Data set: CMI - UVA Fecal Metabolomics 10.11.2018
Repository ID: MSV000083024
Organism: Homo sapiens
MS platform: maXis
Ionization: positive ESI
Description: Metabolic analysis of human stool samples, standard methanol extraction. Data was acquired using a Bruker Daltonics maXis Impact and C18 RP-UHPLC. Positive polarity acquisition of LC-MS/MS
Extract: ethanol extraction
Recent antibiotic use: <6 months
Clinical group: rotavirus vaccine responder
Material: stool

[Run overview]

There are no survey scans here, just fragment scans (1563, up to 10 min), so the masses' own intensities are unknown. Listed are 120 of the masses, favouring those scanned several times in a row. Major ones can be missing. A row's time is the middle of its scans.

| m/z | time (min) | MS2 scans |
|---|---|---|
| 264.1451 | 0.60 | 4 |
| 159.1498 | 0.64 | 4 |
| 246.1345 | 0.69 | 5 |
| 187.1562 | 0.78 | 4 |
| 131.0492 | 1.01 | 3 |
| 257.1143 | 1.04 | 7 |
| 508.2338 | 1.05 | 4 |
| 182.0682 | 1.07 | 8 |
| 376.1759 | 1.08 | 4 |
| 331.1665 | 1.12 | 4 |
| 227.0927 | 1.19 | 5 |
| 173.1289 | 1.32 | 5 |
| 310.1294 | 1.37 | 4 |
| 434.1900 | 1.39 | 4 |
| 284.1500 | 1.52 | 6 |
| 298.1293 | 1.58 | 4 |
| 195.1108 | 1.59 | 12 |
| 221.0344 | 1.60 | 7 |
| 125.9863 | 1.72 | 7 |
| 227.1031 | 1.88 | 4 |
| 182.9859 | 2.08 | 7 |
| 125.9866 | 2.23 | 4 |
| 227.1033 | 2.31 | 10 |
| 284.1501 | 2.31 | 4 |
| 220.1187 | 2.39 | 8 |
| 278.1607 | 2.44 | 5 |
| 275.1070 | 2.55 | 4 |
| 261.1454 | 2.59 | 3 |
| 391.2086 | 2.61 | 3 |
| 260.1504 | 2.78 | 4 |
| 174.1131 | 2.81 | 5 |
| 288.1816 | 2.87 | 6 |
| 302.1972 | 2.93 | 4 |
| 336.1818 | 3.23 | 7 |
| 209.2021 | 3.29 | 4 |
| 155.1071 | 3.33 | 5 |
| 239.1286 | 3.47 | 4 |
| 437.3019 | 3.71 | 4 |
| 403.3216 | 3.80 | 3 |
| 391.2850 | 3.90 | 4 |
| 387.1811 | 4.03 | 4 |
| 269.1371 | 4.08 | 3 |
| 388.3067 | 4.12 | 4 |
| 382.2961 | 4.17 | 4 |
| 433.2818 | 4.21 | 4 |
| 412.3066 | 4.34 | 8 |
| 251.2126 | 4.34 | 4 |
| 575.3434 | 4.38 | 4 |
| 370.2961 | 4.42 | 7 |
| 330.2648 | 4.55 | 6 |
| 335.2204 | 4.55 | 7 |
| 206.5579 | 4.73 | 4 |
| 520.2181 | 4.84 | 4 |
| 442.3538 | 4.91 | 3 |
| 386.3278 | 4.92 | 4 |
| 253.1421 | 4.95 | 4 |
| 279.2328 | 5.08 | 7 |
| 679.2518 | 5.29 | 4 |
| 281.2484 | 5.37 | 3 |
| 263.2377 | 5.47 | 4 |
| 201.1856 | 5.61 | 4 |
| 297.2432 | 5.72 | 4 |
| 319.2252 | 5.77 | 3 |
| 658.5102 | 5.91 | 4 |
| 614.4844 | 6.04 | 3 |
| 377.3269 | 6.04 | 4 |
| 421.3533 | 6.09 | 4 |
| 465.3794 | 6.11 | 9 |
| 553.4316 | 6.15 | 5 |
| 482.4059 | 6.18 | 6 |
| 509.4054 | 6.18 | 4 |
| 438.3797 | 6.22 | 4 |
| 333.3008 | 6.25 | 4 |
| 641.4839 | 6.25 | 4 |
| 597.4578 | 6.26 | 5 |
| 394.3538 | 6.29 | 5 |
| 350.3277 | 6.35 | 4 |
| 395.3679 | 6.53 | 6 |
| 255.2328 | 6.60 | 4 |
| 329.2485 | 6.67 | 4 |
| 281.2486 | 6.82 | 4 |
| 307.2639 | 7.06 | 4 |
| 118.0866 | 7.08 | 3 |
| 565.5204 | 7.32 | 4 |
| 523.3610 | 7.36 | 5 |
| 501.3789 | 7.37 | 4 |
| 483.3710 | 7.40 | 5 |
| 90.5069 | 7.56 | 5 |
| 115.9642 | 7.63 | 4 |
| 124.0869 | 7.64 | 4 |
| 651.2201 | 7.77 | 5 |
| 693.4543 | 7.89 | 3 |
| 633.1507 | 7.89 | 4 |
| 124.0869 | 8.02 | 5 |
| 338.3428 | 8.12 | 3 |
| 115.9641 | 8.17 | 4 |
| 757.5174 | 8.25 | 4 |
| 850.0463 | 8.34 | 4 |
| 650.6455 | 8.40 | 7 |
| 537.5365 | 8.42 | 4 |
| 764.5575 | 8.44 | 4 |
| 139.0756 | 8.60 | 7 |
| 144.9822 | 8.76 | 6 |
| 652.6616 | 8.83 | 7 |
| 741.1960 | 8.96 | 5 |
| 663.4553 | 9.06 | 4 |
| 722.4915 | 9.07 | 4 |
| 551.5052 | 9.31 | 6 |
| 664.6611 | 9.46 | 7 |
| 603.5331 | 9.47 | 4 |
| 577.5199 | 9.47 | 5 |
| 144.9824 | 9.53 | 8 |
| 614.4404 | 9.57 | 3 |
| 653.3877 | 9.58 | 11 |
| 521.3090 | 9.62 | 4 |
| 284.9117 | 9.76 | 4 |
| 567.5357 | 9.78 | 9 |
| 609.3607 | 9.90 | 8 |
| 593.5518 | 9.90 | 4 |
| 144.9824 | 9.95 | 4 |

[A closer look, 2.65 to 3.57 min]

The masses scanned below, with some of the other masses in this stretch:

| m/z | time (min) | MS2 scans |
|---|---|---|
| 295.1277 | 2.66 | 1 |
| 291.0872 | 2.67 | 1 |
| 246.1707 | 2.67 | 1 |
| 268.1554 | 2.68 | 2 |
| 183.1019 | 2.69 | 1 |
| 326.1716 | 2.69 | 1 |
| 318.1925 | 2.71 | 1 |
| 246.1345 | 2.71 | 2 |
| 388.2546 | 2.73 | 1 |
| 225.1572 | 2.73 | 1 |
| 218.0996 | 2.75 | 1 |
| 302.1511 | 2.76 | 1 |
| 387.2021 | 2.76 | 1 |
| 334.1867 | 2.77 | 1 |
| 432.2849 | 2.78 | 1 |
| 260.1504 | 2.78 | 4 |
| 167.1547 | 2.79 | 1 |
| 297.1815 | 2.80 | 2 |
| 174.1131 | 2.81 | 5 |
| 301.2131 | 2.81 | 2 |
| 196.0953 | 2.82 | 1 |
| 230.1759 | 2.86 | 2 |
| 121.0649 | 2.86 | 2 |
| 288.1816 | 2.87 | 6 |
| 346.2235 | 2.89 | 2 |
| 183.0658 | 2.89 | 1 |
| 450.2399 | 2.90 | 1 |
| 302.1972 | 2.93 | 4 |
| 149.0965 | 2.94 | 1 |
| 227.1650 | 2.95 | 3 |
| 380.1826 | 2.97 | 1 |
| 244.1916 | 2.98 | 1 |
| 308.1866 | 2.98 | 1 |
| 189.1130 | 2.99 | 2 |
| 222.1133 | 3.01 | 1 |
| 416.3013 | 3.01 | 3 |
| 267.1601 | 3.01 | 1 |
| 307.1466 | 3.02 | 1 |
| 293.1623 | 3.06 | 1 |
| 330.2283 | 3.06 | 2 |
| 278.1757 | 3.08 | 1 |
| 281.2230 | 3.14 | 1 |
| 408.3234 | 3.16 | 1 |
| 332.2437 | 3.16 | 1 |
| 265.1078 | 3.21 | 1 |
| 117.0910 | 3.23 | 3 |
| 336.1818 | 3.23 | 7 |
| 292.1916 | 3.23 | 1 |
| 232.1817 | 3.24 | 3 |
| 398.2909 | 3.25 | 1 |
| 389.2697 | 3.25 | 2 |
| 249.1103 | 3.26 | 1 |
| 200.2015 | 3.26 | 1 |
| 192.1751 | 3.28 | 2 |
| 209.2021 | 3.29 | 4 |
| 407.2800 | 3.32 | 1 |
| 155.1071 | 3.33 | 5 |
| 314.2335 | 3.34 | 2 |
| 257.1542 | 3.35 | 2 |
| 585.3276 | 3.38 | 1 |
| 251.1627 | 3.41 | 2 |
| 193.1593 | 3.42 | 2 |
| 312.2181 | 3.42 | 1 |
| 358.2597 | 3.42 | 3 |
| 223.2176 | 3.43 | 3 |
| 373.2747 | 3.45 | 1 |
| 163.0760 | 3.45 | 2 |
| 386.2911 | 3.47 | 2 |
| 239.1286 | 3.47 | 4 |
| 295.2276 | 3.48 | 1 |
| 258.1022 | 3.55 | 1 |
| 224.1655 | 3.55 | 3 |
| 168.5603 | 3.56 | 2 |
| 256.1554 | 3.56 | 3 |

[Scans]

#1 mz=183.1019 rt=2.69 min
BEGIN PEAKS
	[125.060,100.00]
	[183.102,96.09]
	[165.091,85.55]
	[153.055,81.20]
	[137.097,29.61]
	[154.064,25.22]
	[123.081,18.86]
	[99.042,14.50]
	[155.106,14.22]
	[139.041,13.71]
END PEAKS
Ion C10H15O3+, likely [M+H]+ of C10H14O3; structure open.
Assigned peaks:
123.081 C8H11O+ (C2H4O2 lost)
125.060 C7H9O2+ (C3H6O lost)
137.097 C9H13O+ (CH2O2 lost)
153.055 C8H9O3+ (C2H6 lost)
154.064 C8H10O3+•
155.106 C9H15O2+ (CO lost)
165.091 C10H13O2+ (H2O lost)
183.102 C10H15O3+ precursor

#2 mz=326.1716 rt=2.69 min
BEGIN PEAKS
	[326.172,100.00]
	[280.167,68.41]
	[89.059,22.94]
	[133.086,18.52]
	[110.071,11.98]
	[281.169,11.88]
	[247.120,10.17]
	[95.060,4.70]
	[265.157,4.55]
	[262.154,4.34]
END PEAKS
Ion formula probably C15H24N3O5+. A better scan would help confirm this.

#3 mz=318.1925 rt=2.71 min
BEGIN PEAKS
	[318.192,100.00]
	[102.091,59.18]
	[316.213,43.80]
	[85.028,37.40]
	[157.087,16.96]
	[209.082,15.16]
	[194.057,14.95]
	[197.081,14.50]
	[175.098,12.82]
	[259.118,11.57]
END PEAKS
Lipid: CAR 8:1;O2 (C15H27NO6, [M+H]+).
Assigned peaks:
85.028 C4H5O2+
102.091 C5H12NO+
157.087 C8H13O3+
175.098 C8H15O4+
259.118 C12H19O6+ (C3H9N lost)
318.192 C15H28NO6+ precursor

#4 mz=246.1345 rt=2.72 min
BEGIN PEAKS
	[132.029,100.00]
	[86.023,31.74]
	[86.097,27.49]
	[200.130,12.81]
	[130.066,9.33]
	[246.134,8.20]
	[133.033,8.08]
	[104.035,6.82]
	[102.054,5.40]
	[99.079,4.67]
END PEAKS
Ion C11H20NO5+, likely [M+H]+ of C11H19NO5; structure open.
Possible structures for C11H19NO5 [M+H]+ (probability):
CCCCCC(=O)CC(NCC(=O)O)C(=O)O (in silico) 20%
something else 80%
Assigned peaks:
86.023 C3H4NO2+
86.097 C5H12N+
104.035 C3H6NO3+
130.066 C9H8N+
132.029 C4H6NO4+
246.134 C11H20NO5+ precursor

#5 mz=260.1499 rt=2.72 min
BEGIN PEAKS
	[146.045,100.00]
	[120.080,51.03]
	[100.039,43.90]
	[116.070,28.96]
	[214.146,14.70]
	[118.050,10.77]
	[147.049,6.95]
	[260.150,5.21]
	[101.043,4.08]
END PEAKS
Ion C12H22NO5+, likely [M+H]+ of C12H21NO5; structure open. Likely class: Carboxylic acids and derivatives.
Possible structures for C12H21NO5 [M+H]+ (probability):
CCCCCC(=O)CC(NC(C)C(=O)O)C(=O)O (in silico) 20%
something else 80%
Assigned peaks:
100.039 C4H6NO2+
116.070 C5H10NO2+
118.050 C4H8NO3+
120.080 C8H10N+
146.045 C5H8NO4+
260.150 C12H22NO5+ precursor

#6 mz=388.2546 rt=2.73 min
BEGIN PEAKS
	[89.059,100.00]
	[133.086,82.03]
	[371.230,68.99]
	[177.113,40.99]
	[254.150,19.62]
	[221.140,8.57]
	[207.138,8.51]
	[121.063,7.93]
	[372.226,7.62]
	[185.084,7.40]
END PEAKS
Likely Octaethylene glycol, OCCOCCOCCOCCOCCOCCOCCOCCO (C16H34O9, [M+NH4]+). A better scan would help confirm this.
Possible structures for C16H34O9 [M+NH4]+ (probability):
Octaethylene glycol, OCCOCCOCCOCCOCCOCCOCCOCCO 78%
something else 22%
Assigned peaks:
89.059 C4H9O2+ (*CCOCCO)
133.086 C6H13O3+ (*CCOCCOCCO)
177.113 C8H17O4+ (*CCOCCOCCOCCO)
207.138 C13H19O2+

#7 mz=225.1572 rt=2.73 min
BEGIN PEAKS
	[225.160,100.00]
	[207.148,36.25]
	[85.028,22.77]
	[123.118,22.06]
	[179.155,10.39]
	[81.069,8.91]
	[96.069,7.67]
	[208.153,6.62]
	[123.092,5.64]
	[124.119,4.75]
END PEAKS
Unassigned.

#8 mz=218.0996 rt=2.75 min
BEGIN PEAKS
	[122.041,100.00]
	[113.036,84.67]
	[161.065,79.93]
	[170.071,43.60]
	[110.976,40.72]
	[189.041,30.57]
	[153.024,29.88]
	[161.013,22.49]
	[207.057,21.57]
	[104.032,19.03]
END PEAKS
No confident match or formula.

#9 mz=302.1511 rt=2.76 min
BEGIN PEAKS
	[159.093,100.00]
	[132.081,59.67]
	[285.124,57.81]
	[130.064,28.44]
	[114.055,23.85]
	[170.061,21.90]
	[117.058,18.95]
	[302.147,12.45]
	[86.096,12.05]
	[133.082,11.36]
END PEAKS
[M+H]+ of C16H19N3O3; probably trp-pro, NC(Cc1c[nH]c2ccccc12)C(=O)N1CCCC1C(=O)O or a near isomer. Likely class: Carboxylic acids and derivatives.
Assigned peaks:
86.096 C5H12N+
114.055 C5H8NO2+
117.058 C8H7N+•
132.081 C9H10N+
159.093 C10H11N2+
170.061 C11H8NO+
285.124 C16H17N2O3+ (NH3 lost)
302.147 C16H20N3O3+ precursor

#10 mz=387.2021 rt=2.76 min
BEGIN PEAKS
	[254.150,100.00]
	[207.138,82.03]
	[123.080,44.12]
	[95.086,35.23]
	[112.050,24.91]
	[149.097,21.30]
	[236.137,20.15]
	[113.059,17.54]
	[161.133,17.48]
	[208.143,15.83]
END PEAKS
The ion is C19H31O8+.
Possible structures for C19H30O8 [M+H]+ (probability):
Macarangioside D, CC(C=CC1C(CO)=CC(=O)CC1(C)C)OC1OC(CO)C(O)C(O)C1O 14%
CC1=CC(=O)CC(C)(C)C1C=CC(CO)OC1OC(CO)C(O)C(O)C1O 12%
CC1=C(C=CC(C)OC2OC(CO)C(O)C(O)C2O)C(C)(C)CC(O)C1=O 4%
Apocynoside I, CC(O)C=CC1C(COC2OC(CO)C(O)C(O)C2O)=CC(=O)CC1(C)C 4%
something else 66%
Assigned peaks:
95.086 C7H11+
123.080 C8H11O+
149.097 C10H13O+
161.133 C12H17+
207.138 C13H19O2+

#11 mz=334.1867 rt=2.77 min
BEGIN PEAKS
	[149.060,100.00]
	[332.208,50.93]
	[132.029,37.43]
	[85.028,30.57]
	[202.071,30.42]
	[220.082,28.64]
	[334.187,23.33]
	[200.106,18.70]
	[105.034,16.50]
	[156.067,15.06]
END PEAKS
Ion formula probably C15H28NO7+.
Assigned peaks:
85.028 C4H5O2+
105.034 C7H5O+
132.029 C4H6NO4+
149.060 C9H9O2+
156.067 C7H10NO3+
200.106 C13H14NO+
202.071 C8H12NO5+
220.082 C8H14NO6+
334.187 C15H28NO7+ precursor

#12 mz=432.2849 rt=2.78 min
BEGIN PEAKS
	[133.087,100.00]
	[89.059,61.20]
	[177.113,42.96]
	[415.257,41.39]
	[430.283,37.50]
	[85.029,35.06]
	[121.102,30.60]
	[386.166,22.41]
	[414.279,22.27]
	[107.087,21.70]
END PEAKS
Ion formula probably C22H39N3NaO4+.
Assigned peaks:
85.029 C4H5O2+
107.087 C8H11+
121.102 C9H13+
415.257 C22H36N2NaO4+ (NH3 lost)

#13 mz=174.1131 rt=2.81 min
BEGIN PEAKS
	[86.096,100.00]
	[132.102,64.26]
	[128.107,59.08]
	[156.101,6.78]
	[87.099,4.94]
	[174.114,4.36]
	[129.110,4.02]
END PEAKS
[M+H]+, C8H15NO3, CC(=O)NC(CC(C)C)C(=O)O, N-acetyl-l-leucine [level 2] A positional isomer or stereoisomer could give the same spectrum.
Assigned peaks:
86.096 C5H12N+ (C3H4O3 lost)
128.107 C7H14NO+ (CH2O2 lost)
132.102 C6H14NO2+ (C2H2O lost)
156.101 C8H14NO2+ (H2O lost)
174.114 C8H16NO3+ precursor

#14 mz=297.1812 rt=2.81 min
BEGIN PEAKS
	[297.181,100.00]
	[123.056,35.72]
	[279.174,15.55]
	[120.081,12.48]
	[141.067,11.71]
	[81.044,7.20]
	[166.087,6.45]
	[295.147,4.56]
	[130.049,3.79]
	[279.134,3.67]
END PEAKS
Ion formula probably C15H25N2O4+. A better scan would help confirm this.
Assigned peaks:
120.081 C8H10N+
123.056 C6H7N2O+
130.049 C5H8NO3+
141.067 C6H9N2O2+
166.087 C9H12NO2+
297.181 C15H25N2O4+ precursor

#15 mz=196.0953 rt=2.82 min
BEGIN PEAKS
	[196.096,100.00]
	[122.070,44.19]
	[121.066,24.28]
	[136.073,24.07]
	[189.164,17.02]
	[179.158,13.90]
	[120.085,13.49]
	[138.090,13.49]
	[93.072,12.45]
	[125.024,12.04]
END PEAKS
Elutes with scan 13, and the two masses fit one molecule, C8H15NO3, as [M+H]+ there and [M+Na]+ here. The ion is then C8H15NNaO3+.

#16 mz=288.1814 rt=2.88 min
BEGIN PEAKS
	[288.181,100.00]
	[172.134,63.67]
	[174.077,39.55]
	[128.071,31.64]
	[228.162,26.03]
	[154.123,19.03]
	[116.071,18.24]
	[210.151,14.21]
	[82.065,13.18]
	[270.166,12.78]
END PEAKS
The ion is C14H26NO5+.
Assigned peaks:
82.065 C5H8N+
116.071 C5H10NO2+
128.071 C6H10NO2+
154.123 C9H16NO+
172.134 C9H18NO2+
174.077 C7H12NO4+
288.181 C14H26NO5+ precursor

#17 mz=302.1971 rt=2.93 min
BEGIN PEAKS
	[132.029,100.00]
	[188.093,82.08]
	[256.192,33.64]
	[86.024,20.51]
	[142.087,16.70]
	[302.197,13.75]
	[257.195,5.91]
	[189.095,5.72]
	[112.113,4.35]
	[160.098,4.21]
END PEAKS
Ion C15H28NO5+, likely [M+H]+ of C15H27NO5; structure open. Likely class: Carboxylic acids and derivatives.
Assigned peaks:
86.024 C3H4NO2+
112.113 C7H14N+
132.029 C4H6NO4+
142.087 C7H12NO2+
160.098 C7H14NO3+
188.093 C8H14NO4+

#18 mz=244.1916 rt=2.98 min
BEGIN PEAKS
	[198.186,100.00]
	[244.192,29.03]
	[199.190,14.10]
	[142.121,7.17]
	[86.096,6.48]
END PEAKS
Ion C13H26NO3+, likely [M+H]+ of C13H25NO3; structure open.
Assigned peaks:
86.096 C5H12N+
198.186 C12H24NO+ (CH2O2 lost)
244.192 C13H26NO3+ precursor

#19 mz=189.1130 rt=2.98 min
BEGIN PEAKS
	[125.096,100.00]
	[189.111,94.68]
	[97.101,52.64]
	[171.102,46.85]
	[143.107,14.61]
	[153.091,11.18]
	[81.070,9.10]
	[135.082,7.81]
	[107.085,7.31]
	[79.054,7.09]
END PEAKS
C9H16O4, [M+H]+: Azelaic acid or an isomer (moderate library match). O=C(O)CCCCCCCC(=O)O Lipid shorthand: FA 9:1;O2. Belongs to Lipids and lipid-like molecules > Fatty Acyls.
Assigned peaks:
97.101 C7H13+ (C2H4O4 lost)
107.085 C8H11+
125.096 C8H13O+ (CH2O2 + H2O lost)
143.107 C8H15O2+ (CH2O2 lost)
153.091 C9H13O2+ (2 H2O lost)
171.102 C9H15O3+ (H2O lost)
189.111 C9H17O4+ precursor

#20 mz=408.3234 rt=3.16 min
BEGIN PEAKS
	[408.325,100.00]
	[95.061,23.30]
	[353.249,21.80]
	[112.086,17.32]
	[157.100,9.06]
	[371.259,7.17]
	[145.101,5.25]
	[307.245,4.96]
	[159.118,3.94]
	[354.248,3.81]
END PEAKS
Ion formula probably C23H42N3O3+.

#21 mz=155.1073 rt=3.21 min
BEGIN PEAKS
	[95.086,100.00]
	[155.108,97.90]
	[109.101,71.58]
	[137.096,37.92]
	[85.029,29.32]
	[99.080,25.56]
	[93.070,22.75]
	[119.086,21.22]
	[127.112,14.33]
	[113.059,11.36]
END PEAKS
Ion C9H15O2+, likely [M+H]+ of C9H14O2; structure open.
Possible structures for C9H14O2 [M+H]+ (probability):
5-pent-1-enyloxolan-2-one, CCCC=CC1CCC(=O)O1 14%
5-(3-methylbut-1-enyl)oxolan-2-one, CC(C)C=CC1CCC(=O)O1 4%
something else 82%
Assigned peaks:
85.029 C4H5O2+ (C5H10 lost)
93.070 C7H9+ (C2H6O2 lost)
95.086 C7H11+ (C2H4O2 lost)
99.080 C6H11O+ (C3H4O lost)
109.101 C8H13+ (CH2O2 lost)
119.086 C9H11+ (2 H2O lost)
127.112 C8H15O+ (CO lost)
137.096 C9H13O+ (H2O lost)
155.108 C9H15O2+ precursor

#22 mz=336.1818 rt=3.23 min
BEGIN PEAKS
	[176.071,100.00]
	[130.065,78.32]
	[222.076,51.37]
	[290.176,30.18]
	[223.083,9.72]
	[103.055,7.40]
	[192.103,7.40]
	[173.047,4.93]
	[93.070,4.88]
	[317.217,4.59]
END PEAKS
Ion C18H26NO5+, likely [M+H]+ of C18H25NO5; structure open.
Possible structures for C18H25NO5 [M+H]+ (probability):
CCCCCC(=O)CC(NC(Cc1ccccc1)C(=O)O)C(=O)O (in silico) 17%
something else 83%
Assigned peaks:
93.070 C7H9+
103.055 C8H7+
130.065 C9H8N+
176.071 C10H10NO2+
222.076 C11H12NO4+
290.176 C17H24NO3+ (CH2O2 lost)

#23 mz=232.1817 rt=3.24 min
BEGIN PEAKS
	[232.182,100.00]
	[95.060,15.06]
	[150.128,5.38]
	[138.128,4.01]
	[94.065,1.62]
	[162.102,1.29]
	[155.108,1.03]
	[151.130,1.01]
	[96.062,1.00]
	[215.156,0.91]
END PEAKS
Ion C14H22N3+, likely [M+H]+ of C14H21N3; structure open.
Assigned peaks:
94.065 C6H8N+
95.060 C5H7N2+
138.128 C9H16N+ (C5H6N2 lost)
150.128 C10H16N+ (C4H6N2 lost)
162.102 C9H12N3+ (C5H10 lost)
232.182 C14H22N3+ precursor

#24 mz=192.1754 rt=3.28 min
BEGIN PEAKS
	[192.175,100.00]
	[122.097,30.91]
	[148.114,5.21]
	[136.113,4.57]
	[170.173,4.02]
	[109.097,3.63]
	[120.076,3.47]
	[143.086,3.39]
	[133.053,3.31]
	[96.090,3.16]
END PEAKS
The ion is C13H22N+.
Assigned peaks:
122.097 C8H12N+ (C5H10 lost)
136.113 C9H14N+ (C4H8 lost)
192.175 C13H22N+ precursor

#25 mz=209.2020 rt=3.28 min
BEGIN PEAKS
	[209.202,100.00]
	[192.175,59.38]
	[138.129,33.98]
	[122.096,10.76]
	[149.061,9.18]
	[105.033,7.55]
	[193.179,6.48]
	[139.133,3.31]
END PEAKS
The ion is C13H25N2+.
Assigned peaks:
122.096 C8H12N+ (C5H13N lost)
138.129 C9H16N+ (C4H9N lost)
192.175 C13H22N+ (NH3 lost)
209.202 C13H25N2+ precursor

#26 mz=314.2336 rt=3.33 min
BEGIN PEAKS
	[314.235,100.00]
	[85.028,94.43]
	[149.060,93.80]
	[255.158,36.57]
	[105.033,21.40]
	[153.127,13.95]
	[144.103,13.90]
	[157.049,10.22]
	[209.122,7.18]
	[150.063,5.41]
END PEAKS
[M+H]+ of CAR 10:1, C17H31NO4 (rule-based lipid annotation).
Assigned peaks:
85.028 C4H5O2+
105.033 C7H5O+
149.060 C9H9O2+
153.127 C10H17O+
157.049 C7H9O4+
314.235 C17H32NO4+ precursor

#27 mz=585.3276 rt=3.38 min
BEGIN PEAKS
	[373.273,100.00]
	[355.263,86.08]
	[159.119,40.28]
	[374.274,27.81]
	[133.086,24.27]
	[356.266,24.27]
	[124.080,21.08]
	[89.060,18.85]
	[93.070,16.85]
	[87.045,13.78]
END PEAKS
The ion is C30H49O11+. Likely class: Steroids and steroid derivatives.
Possible structures for C30H48O11 [M+H]+ (probability):
hyocholoyl-24-O-(beta-glucuronate), CC(CCC(=O)OC1OC(C(=O)O)C(O)C(O)C1O)C1CCC2C3C(O)C(O)C4CC(O)CCC4(C)C3CCC12C 9%
Cholic acid glucuronide, CC(CCC(=O)O)C1CCC2C3C(O)CC4CC(OC5OC(C(=O)O)C(O)C(O)C5O)CCC4(C)C3CC(O)C12C 7%
hyocholate 6-O-(beta-glucuronate), CC(CCC(=O)O)C1CCC2C3C(O)C(OC4OC(C(=O)O)C(O)C(O)C4O)C4CC(O)CCC4(C)C3CCC12C 5%
something else 79%
Assigned peaks:
87.045 C4H7O2+
89.060 C4H9O2+
93.070 C7H9+
133.086 C6H13O3+
355.263 C24H35O2+
373.273 C24H37O3+

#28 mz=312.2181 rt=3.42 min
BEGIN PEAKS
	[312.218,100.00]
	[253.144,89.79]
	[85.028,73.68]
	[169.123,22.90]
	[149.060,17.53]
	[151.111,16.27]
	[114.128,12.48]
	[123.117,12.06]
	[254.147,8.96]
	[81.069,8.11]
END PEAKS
[M+H]+ of CAR 10:2, C17H29NO4 (rule-based lipid annotation). Double-bond position and branching are not determined.
Assigned peaks:
81.069 C6H9+
85.028 C4H5O2+
114.128 C7H16N+
123.117 C9H15+
149.060 C9H9O2+
151.111 C10H15O+
169.123 C10H17O2+
253.144 C14H21O4+ (C3H9N lost)
312.218 C17H30NO4+ precursor

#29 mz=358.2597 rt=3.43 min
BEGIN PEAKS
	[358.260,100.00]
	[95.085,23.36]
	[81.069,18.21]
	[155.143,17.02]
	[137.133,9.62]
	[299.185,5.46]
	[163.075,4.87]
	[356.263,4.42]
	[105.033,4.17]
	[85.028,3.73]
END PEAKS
The ion is C19H36NO5+.
Assigned peaks:
81.069 C6H9+
85.028 C4H5O2+
95.085 C7H11+
105.033 C7H5O+
137.133 C10H17+
155.143 C10H19O+
163.075 C10H11O2+
299.185 C16H27O5+ (C3H9N lost)
358.260 C19H36NO5+ precursor

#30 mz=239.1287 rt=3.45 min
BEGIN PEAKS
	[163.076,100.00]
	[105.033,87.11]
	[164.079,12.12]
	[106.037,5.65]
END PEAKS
Ion C13H19O4+, likely [M+H]+ of C13H18O4; structure open.
Assigned peaks:
105.033 C7H5O+
163.076 C10H11O2+ (C3H8O2 lost)

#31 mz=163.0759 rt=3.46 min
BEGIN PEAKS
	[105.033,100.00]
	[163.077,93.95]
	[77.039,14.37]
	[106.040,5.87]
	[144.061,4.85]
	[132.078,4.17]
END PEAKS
Ranked ion formulas (unconfirmed): C10H11O2+, score 0.90. Under C10H11O2+: peaks explained: 105.033 C7H5O+, 77.039 C6H5+.

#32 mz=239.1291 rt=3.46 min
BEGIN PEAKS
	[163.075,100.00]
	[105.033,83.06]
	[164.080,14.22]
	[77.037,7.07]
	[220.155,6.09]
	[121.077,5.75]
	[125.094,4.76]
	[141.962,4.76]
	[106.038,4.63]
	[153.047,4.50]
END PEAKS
Ion C13H19O4+, likely [M+H]+ of C13H18O4; structure open. Likely class: Benzene and substituted derivatives. A better scan would help confirm this.
Possible structures for C13H18O4 [M+H]+ (probability):
1-(2-hydroxypropoxy)propan-2-yl benzoate, CC(O)COCC(C)OC(=O)c1ccccc1 17%
1-(1-hydroxypropan-2-yloxy)propan-2-yl benzoate, CC(CO)OCC(C)OC(=O)c1ccccc1 8%
2-(2-hydroxypropoxy)propyl benzoate, CC(O)COC(C)COC(=O)c1ccccc1 8%
3-(3-hydroxypropoxy)propyl benzoate, O=C(OCCCOCCCO)c1ccccc1 5%
2-(1-hydroxypropan-2-yloxy)propyl benzoate, CC(CO)OC(C)COC(=O)c1ccccc1 4%
something else 58%
Assigned peaks:
105.033 C7H5O+
163.075 C10H11O2+ (C3H8O2 lost)

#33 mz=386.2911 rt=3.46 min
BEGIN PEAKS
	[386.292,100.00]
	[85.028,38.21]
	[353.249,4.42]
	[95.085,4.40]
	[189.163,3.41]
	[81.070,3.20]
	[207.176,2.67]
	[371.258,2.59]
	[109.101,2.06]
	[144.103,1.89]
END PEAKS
CAR 14:1;O, C21H39NO5, [M+H]+; acylcarnitine by its class-specific fragments.
Assigned peaks:
81.070 C6H9+
85.028 C4H5O2+
95.085 C7H11+
109.101 C8H13+
386.292 C21H40NO5+ precursor

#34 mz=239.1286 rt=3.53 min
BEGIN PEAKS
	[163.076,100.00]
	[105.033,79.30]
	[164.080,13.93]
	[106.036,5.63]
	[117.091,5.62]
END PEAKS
Ion C13H19O4+, likely [M+H]+ of C13H18O4; structure open. Likely class: Benzene and substituted derivatives. A better scan would help confirm this.
Possible structures for C13H18O4 [M+H]+ (probability):
1-(2-hydroxypropoxy)propan-2-yl benzoate, CC(O)COCC(C)OC(=O)c1ccccc1 17%
1-(1-hydroxypropan-2-yloxy)propan-2-yl benzoate, CC(CO)OCC(C)OC(=O)c1ccccc1 8%
2-(2-hydroxypropoxy)propyl benzoate, CC(O)COC(C)COC(=O)c1ccccc1 8%
3-(3-hydroxypropoxy)propyl benzoate, O=C(OCCCOCCCO)c1ccccc1 5%
2-(1-hydroxypropan-2-yloxy)propyl benzoate, CC(CO)OC(C)COC(=O)c1ccccc1 4%
something else 58%
Assigned peaks:
105.033 C7H5O+
117.091 C6H13O2+
163.076 C10H11O2+ (C3H8O2 lost)

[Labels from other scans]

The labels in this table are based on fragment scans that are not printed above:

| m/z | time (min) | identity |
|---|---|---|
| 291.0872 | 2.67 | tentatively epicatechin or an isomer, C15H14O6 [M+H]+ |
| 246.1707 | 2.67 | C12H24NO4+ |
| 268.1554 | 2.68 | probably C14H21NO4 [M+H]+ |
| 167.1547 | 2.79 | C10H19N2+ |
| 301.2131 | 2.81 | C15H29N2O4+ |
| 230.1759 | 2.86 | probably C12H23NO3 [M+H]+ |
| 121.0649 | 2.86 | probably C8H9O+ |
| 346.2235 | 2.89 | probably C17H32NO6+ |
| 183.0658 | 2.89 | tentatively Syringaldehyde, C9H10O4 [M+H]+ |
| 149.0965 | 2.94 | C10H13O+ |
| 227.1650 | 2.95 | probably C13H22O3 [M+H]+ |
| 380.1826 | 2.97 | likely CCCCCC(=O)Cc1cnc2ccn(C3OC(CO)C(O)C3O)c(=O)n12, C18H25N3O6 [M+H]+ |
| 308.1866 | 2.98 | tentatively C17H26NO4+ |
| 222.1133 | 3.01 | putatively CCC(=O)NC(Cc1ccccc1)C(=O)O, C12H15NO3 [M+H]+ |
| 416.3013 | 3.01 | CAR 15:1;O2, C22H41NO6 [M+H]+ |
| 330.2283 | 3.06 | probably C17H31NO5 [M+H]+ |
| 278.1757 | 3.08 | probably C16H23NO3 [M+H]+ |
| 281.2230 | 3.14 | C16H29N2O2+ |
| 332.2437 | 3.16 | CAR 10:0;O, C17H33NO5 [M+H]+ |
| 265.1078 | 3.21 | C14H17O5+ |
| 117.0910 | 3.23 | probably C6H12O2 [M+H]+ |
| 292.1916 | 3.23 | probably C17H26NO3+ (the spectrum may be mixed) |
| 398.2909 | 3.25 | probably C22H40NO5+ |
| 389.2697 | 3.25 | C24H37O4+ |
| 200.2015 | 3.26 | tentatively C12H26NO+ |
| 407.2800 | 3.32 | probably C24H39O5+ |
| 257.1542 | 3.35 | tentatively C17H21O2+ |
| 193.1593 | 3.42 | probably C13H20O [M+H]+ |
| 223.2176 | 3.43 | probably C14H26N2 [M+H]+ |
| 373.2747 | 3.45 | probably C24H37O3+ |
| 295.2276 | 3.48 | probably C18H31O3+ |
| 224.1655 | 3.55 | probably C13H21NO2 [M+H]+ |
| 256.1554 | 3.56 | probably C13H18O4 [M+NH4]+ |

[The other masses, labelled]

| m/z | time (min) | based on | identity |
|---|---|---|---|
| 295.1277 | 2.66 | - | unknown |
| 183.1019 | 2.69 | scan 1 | probably C10H14O3 [M+H]+ |
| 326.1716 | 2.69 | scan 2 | tentatively C15H24N3O5+ |
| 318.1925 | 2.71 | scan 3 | CAR 8:1;O2, C15H27NO6 [M+H]+ |
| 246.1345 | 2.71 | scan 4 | probably C11H19NO5 [M+H]+ |
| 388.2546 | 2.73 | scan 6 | likely Octaethylene glycol, C16H34O9 [M+NH4]+, usually a lab contaminant |
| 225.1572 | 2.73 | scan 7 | unknown |
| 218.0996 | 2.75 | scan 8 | unknown |
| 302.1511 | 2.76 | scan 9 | likely trp-pro or an isomer, C16H19N3O3 [M+H]+ |
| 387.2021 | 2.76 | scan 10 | C19H31O8+ |
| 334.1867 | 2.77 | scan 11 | tentatively C15H28NO7+ |
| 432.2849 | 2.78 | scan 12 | tentatively C22H39N3NaO4+ |
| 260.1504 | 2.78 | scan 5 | probably C12H21NO5 [M+H]+ |
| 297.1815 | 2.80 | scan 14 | tentatively C15H25N2O4+ |
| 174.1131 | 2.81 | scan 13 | putatively N-acetyl-l-leucine or an isomer, C8H15NO3 [M+H]+ |
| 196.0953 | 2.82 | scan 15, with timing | probably [M+Na]+ of the molecule that gives 174.1131 (putatively N-acetyl-l-leucine or an isomer) |
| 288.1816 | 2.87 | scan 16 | C14H26NO5+ |
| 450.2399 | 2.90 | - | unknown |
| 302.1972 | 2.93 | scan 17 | probably C15H27NO5 [M+H]+ |
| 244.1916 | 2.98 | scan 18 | probably C13H25NO3 [M+H]+ |
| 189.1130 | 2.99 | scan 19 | tentatively Azelaic acid or an isomer, C9H16O4 [M+H]+ |
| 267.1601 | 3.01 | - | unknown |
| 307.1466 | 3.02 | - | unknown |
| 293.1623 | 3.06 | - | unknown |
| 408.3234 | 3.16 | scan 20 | tentatively C23H42N3O3+ |
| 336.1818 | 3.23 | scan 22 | probably C18H25NO5 [M+H]+ |
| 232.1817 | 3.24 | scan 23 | probably C14H21N3 [M+H]+ |
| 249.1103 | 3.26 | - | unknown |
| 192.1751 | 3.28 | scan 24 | C13H22N+ |
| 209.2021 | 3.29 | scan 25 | C13H25N2+ |
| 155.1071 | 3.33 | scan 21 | probably C9H14O2 [M+H]+ |
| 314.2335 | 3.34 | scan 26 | CAR 10:1, C17H31NO4 [M+H]+ |
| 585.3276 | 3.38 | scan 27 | C30H49O11+ |
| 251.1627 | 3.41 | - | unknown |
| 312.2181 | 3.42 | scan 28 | CAR 10:2, C17H29NO4 [M+H]+ |
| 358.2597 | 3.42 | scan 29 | C19H36NO5+ |
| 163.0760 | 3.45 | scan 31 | unknown |
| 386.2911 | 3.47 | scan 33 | CAR 14:1;O, C21H39NO5 [M+H]+ |
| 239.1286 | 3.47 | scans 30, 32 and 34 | probably C13H18O4 [M+H]+ |
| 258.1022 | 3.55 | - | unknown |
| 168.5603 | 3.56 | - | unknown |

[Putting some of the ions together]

- At 2.81 min, 2 masses probably come from one molecule, putatively N-acetyl-l-leucine or an isomer (C8H15NO3): 174.1131 [M+H]+ and 196.0953 [M+Na]+.